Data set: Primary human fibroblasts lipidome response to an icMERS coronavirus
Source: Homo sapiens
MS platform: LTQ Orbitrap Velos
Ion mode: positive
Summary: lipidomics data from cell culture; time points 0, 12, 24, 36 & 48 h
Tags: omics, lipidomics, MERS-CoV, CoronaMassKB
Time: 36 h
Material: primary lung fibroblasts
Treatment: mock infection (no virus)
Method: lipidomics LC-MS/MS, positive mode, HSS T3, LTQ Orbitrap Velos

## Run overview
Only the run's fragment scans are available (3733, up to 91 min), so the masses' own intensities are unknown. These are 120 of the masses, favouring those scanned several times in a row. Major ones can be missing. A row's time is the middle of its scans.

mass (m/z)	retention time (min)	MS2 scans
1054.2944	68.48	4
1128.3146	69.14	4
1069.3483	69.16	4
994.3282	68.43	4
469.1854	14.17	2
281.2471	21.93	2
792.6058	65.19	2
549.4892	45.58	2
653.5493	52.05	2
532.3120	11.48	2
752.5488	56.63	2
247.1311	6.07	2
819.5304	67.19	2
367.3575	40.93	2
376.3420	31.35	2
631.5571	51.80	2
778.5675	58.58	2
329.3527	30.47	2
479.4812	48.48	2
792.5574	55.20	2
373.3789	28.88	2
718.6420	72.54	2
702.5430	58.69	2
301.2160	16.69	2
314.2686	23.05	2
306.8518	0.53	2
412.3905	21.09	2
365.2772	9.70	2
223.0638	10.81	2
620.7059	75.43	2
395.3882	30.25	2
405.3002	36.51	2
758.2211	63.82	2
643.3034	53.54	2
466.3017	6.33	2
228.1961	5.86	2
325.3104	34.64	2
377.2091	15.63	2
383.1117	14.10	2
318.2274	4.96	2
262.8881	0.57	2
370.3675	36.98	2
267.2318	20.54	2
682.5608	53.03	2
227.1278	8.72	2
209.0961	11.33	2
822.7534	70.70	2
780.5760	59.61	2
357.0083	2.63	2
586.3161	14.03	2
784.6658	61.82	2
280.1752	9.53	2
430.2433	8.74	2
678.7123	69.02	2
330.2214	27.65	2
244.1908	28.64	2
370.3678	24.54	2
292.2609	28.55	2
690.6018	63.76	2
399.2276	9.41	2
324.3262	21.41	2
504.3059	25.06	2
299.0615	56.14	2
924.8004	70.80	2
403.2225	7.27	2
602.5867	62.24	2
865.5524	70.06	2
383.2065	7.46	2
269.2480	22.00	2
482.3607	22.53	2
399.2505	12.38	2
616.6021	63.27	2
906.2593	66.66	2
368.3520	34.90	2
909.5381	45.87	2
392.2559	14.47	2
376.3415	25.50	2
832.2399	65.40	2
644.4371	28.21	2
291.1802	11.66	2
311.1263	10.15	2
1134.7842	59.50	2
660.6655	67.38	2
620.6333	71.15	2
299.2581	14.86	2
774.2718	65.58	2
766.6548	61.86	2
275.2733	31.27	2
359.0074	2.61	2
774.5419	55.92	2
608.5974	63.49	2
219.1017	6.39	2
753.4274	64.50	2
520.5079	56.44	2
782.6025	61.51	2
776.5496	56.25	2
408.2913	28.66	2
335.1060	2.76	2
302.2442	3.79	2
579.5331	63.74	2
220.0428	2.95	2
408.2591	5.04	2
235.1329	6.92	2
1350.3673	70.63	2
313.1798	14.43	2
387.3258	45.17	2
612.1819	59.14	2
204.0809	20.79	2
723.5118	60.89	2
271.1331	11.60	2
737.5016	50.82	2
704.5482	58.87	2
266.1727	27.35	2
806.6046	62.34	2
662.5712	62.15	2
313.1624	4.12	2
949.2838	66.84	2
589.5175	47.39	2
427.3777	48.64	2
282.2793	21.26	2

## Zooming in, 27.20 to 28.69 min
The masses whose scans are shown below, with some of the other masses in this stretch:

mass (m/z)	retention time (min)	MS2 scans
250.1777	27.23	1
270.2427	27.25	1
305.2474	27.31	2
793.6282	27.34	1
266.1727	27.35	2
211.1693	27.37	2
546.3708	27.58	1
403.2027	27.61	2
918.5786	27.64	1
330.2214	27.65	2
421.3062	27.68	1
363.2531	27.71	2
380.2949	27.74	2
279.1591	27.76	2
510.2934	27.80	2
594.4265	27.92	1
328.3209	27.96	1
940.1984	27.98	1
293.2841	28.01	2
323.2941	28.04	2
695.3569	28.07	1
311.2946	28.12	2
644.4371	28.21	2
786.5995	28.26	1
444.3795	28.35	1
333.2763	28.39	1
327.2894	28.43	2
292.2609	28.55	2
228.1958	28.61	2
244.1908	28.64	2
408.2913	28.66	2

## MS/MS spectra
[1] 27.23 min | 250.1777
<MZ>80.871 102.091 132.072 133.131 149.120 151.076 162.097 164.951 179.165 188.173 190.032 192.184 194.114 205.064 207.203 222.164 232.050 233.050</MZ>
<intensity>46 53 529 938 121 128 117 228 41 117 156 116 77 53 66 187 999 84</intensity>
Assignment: Composition C13H25NNaO2+; not identified further. Another ion of the same compound would help confirm this. Some main peaks are unassigned, so the spectrum may be mixed.

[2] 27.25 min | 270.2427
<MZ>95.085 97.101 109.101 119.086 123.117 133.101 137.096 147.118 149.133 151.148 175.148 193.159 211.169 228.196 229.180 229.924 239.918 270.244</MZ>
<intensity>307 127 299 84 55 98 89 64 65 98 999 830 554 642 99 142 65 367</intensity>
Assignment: Composition C16H32NO2+; not identified further. Estimated probability 0.99.
Peak formulas, by exact mass: 95.085: C7H11+ | 97.101: C7H13+ | 109.101: C8H13+ | 119.086: C9H11+ | 123.117: C9H15+ | 133.101: C10H13+ | 137.096: C9H13O+ | 151.148: C11H19+ | 175.148: C13H19+ | 193.159: C13H21O+ | 211.169: C13H23O2+ (C3H9N lost) | 228.196: C13H26NO2+ (C3H6 lost) | 270.244: precursor

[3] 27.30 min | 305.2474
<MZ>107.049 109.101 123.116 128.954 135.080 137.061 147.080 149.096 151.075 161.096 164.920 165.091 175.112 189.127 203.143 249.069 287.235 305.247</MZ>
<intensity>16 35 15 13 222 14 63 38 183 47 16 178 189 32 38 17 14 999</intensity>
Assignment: Composition C20H33O2+; not identified further. Estimated probability 1.00.
Peak formulas, by exact mass: 107.049: C7H7O+ | 109.101: C8H13+ | 123.116: C9H15+ | 135.080: C9H11O+ | 147.080: C10H11O+ | 149.096: C10H13O+ | 151.075: C9H11O2+ | 161.096: C11H13O+ | 165.091: C10H13O2+ | 175.112: C12H15O+ | 189.127: C13H17O+ | 203.143: C14H19O+ | 305.247: precursor

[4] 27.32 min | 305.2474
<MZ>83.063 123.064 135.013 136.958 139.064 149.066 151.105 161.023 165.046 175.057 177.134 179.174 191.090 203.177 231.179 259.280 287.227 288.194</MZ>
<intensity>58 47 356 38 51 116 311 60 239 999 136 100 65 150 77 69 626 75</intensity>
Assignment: Composition C20H33O2+; not identified further. A better scan would help confirm this. Some main peaks are unassigned, so the spectrum may be mixed.

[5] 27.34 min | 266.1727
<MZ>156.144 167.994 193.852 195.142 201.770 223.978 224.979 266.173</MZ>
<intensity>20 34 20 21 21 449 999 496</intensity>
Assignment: Composition C13H25NNaO3+; not identified further. Another ion of the same compound would help confirm this. Some main peaks are unassigned, so the spectrum may be mixed.

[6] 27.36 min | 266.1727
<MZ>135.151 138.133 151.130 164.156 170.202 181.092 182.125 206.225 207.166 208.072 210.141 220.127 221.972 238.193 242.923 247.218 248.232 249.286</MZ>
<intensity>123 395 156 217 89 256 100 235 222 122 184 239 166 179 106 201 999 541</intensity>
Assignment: Composition C13H25NNaO3+; not identified further. Another ion of the same compound would help confirm this. Some main peaks are unassigned, so the spectrum may be mixed.

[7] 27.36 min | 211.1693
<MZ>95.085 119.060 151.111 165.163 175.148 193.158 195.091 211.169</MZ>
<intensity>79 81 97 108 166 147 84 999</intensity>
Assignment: Composition C13H23O2+; not identified further. Estimated probability 0.99.
Candidates for C13H22O2 [M+H]+, with the chance of each: 12% 12-ethenyl-oxacyclododecan-2-one, C=CC1CCCCCCCCCC(=O)O1 | 5% 3,7,7,9-tetramethyl-1-oxaspiro[4.5]decan-2-one, CC1CC(C)(C)CC2(C1)CC(C)C(=O)O2 | 4% 4-methyl-7-propan-2-yl-3-prop-2-enyloxepan-2-one, C=CCC1C(=O)OC(C(C)C)CCC1C | 79% something else
Peak formulas, by exact mass: 95.085: C7H11+ | 151.111: C10H15O+ (C3H8O lost) | 165.163: C12H21+ (CH2O2 lost) | 175.148: C13H19+ (2 H2O lost) | 193.158: C13H21O+ (H2O lost) | 211.169: precursor

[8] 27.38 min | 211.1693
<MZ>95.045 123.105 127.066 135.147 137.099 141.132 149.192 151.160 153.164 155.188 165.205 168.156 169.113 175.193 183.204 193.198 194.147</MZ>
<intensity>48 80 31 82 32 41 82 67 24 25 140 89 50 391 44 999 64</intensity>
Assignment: Composition C13H23O2+; not identified further. A better scan would help confirm this. Some main peaks are unassigned, so the spectrum may be mixed.

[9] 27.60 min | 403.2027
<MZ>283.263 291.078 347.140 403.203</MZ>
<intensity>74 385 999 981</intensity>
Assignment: Tentative composition C23H32O4P+. Estimated probability 0.67.
Candidates for C23H31O4P [M+H]+, with the chance of each: 28% Cc1cc2c(c(C(C)(C)C)c1)OP(=O)(O)Oc1c(cc(C)cc1C(C)(C)C)C2 | 72% something else
Peak formulas, by exact mass: 291.078: C15H16O4P+ | 347.140: C19H24O4P+ (C4H8 lost) | 403.203: precursor

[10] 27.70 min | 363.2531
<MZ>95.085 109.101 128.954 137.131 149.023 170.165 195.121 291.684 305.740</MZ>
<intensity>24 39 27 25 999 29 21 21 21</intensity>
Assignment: Ion C22H35O4+, likely [M+H]+ of C22H34O4; structure open. Estimated probability 0.91. Class: Benzene and substituted derivatives. A better scan would help confirm this.
Peak formulas, by exact mass: 149.023: C8H5O3+

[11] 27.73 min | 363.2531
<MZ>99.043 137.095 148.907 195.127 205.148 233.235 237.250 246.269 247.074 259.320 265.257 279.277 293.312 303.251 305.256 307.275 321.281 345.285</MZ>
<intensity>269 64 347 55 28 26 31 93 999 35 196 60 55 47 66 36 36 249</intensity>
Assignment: Composition C22H35O4+; not identified further. A better scan would help confirm this. Some main peaks are unassigned, so the spectrum may be mixed.

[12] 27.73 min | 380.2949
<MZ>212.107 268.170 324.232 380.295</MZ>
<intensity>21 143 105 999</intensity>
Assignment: Ion C26H38NO+, likely [M+H]+ of C26H37NO; structure open. Estimated probability 0.92.
Candidates for C26H37NO [M+H]+, with the chance of each: 22% 2-phenyl-N-(2,4,6-tritert-butylphenyl)acetamide, CC(C)(C)c1cc(C(C)(C)C)c(NC(=O)Cc2ccccc2)c(C(C)(C)C)c1 | 4% Cc1ccc(C(=O)Nc2c(C(C)(C)C)cc(C(C)(C)C)cc2C(C)(C)C)cc1 (in silico) | 74% something else
Peak formulas, by exact mass: 212.107: C14H14NO+ | 268.170: C18H22NO+ | 324.232: C22H30NO+ (C4H8 lost) | 380.295: precursor

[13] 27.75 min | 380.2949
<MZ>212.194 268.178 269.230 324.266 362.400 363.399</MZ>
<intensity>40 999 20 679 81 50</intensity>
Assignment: Composition C26H38NO+; not identified further. A better scan would help confirm this.

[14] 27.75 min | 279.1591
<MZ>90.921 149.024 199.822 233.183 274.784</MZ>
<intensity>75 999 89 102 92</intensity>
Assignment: Ion C16H23O4+, likely [M+H]+ of C16H22O4; structure open. Estimated probability 0.80. Class: Benzene and substituted derivatives.
Peak formulas, by exact mass: 149.024: C8H5O3+

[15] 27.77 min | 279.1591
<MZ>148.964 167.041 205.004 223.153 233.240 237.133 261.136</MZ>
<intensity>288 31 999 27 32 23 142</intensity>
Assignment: Composition C16H23O4+; not identified further. A better scan would help confirm this. Some main peaks are unassigned, so the spectrum may be mixed.

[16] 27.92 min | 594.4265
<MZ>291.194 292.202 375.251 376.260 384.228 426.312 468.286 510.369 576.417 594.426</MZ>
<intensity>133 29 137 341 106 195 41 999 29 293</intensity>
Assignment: Candidate ion formulas, none certain: C36H56N3O4+ 0.64. If C36H56N3O4+: peaks explained: 510.369 C31H48N3O3+, 468.286 C27H38N3O4+, 426.312 C26H40N3O2+, 384.228 C22H30N3O3+, 376.260 C21H34N3O3+.

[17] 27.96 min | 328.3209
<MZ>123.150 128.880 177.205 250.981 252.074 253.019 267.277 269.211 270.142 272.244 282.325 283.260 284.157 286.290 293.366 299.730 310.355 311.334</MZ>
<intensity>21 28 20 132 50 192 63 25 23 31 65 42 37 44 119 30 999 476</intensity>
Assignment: Tentative composition C20H42NO2+. Some main peaks are unassigned, so the spectrum may be mixed.

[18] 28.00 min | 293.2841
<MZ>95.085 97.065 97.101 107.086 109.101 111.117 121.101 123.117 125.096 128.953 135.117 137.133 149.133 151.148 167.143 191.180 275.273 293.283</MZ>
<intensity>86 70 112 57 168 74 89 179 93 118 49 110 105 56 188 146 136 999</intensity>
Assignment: Composition C20H37O+; not identified further. Estimated probability 1.00.
Peak formulas, by exact mass: 95.085: C7H11+ | 97.065: C6H9O+ | 97.101: C7H13+ | 107.086: C8H11+ | 109.101: C8H13+ | 111.117: C8H15+ | 121.101: C9H13+ | 123.117: C9H15+ | 125.096: C8H13O+ | 135.117: C10H15+ | 137.133: C10H17+ | 149.133: C11H17+ | 151.148: C11H19+ | 167.143: C11H19O+ | 191.180: C14H23+ | 275.273: C20H35+ (H2O lost) | 293.283: precursor

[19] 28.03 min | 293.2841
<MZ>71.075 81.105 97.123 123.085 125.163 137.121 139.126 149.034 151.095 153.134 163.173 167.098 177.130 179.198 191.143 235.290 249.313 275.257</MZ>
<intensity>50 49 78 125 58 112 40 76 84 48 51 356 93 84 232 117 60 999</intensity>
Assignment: Composition C20H37O+; not identified further. A better scan would help confirm this. Some main peaks are unassigned, so the spectrum may be mixed.

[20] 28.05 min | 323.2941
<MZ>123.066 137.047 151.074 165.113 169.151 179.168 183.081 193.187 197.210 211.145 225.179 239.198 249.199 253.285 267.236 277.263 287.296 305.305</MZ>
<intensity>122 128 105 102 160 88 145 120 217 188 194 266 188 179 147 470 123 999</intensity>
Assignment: Composition C21H39O2+; not identified further. A better scan would help confirm this. Some main peaks are unassigned, so the spectrum may be mixed.

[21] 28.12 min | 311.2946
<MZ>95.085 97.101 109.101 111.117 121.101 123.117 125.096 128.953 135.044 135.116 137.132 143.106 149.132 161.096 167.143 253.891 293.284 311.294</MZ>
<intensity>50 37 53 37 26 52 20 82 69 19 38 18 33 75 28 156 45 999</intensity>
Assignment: Ion C20H39O2+, likely [M+H]+ of C20H38O2; structure open. Estimated probability 0.75.
Peak formulas, by exact mass: 95.085: C7H11+ | 97.101: C7H13+ | 109.101: C8H13+ | 111.117: C8H15+ | 121.101: C9H13+ | 123.117: C9H15+ | 125.096: C8H13O+ | 135.116: C10H15+ | 137.132: C10H17+ | 143.106: C8H15O2+ | 149.132: C11H17+ | 167.143: C11H19O+ | 293.284: C20H37O+ (H2O lost) | 311.294: precursor

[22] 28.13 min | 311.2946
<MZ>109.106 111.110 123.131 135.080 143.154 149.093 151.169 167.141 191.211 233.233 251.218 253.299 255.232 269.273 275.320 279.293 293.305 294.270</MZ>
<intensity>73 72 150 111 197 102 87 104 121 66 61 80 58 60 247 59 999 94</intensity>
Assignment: Tentative composition C20H39O2+. Some main peaks are unassigned, so the spectrum may be mixed.

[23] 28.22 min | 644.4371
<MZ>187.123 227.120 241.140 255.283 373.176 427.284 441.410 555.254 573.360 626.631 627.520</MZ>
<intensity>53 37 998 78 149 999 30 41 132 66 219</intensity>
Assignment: Unassigned.

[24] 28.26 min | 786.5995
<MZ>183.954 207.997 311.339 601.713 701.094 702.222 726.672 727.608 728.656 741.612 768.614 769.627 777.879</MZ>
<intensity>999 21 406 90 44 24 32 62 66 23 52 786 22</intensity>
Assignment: Tentative composition C44H85NO8P+. Some main peaks are unassigned, so the spectrum may be mixed.

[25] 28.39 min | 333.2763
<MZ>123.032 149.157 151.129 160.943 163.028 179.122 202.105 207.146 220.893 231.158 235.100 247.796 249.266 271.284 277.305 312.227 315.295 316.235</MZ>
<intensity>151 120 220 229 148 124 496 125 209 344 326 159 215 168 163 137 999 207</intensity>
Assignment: Tentative composition C20H38NaO2+. Another ion of the same compound would help confirm this. Some main peaks are unassigned, so the spectrum may be mixed.

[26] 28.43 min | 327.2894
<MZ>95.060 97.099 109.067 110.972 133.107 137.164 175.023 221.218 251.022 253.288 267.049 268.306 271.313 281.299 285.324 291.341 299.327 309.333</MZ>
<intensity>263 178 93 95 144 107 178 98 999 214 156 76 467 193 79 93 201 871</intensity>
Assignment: Tentative composition C20H39O3+. A better scan would help confirm this. Some main peaks are unassigned, so the spectrum may be mixed.

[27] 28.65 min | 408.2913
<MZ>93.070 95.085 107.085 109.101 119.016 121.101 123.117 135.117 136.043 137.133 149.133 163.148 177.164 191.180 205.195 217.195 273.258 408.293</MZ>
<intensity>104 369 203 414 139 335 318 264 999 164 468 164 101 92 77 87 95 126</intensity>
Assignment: Ion C24H42NO2S+, likely [M+H]+ of C24H41NO2S; structure open. Estimated probability 0.95. Class: Prenol lipids.
Candidates for C24H41NO2S [M+H]+, with the chance of each: 29% COC(=O)C(N)CSCC=C(C)CCC=C(C)CCC=C(C)CCC=C(C)C | 5% COC(=O)C(CS)NCC=C(C)CCC=C(C)CCC=C(C)CCC=C(C)C | 3% COC(=O)C(N)CSC(C=C(C)CCC=C(C)C)CC=C(C)CCC=C(C)C | 63% something else
Peak formulas, by exact mass: 93.070: C7H9+ | 95.085: C7H11+ | 107.085: C8H11+ | 109.101: C8H13+ | 119.016: C4H7O2S+ | 121.101: C9H13+ | 123.117: C9H15+ | 135.117: C10H15+ | 136.043: C4H10NO2S+ | 137.133: C10H17+ | 149.133: C11H17+ | 163.148: C12H19+ | 177.164: C13H21+ | 191.180: C14H23+ | 205.195: C15H25+ | 217.195: C16H25+ | 273.258: C20H33+ | 408.293: precursor

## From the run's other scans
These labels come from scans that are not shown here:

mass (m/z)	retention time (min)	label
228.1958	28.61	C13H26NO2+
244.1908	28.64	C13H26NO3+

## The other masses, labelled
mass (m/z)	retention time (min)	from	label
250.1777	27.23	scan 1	probably C13H25NNaO2+ (the spectrum may be mixed)
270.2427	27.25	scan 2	C16H32NO2+
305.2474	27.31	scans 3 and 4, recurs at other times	C20H33O2+ (perhaps background, or a peak's tail)
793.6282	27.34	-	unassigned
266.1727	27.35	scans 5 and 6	probably C13H25NNaO3+ (the spectrum may be mixed)
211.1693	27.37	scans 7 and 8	C13H23O2+
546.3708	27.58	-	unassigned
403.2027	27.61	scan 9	tentatively C23H32O4P+
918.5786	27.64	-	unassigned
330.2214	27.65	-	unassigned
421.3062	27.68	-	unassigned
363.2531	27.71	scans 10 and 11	probably C22H34O4 [M+H]+
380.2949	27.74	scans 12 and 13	probably C26H37NO [M+H]+
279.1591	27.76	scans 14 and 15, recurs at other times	probably C16H22O4 [M+H]+ (perhaps background, or a peak's tail)
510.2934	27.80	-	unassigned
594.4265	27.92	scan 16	unassigned
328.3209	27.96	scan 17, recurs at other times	tentatively C20H42NO2+ (the spectrum may be mixed) (perhaps background, or a peak's tail)
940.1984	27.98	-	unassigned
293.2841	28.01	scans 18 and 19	C20H37O+
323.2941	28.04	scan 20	probably C21H39O2+ (the spectrum may be mixed)
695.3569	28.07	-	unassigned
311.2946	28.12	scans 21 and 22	probably C20H38O2 [M+H]+
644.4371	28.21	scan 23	unassigned
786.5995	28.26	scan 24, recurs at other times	tentatively C44H85NO8P+ (the spectrum may be mixed) (perhaps background, or a peak's tail)
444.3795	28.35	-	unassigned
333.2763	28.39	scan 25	tentatively C20H38NaO2+ (the spectrum may be mixed)
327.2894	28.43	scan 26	tentatively C20H39O3+ (the spectrum may be mixed)
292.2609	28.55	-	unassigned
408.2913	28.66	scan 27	probably C24H41NO2S [M+H]+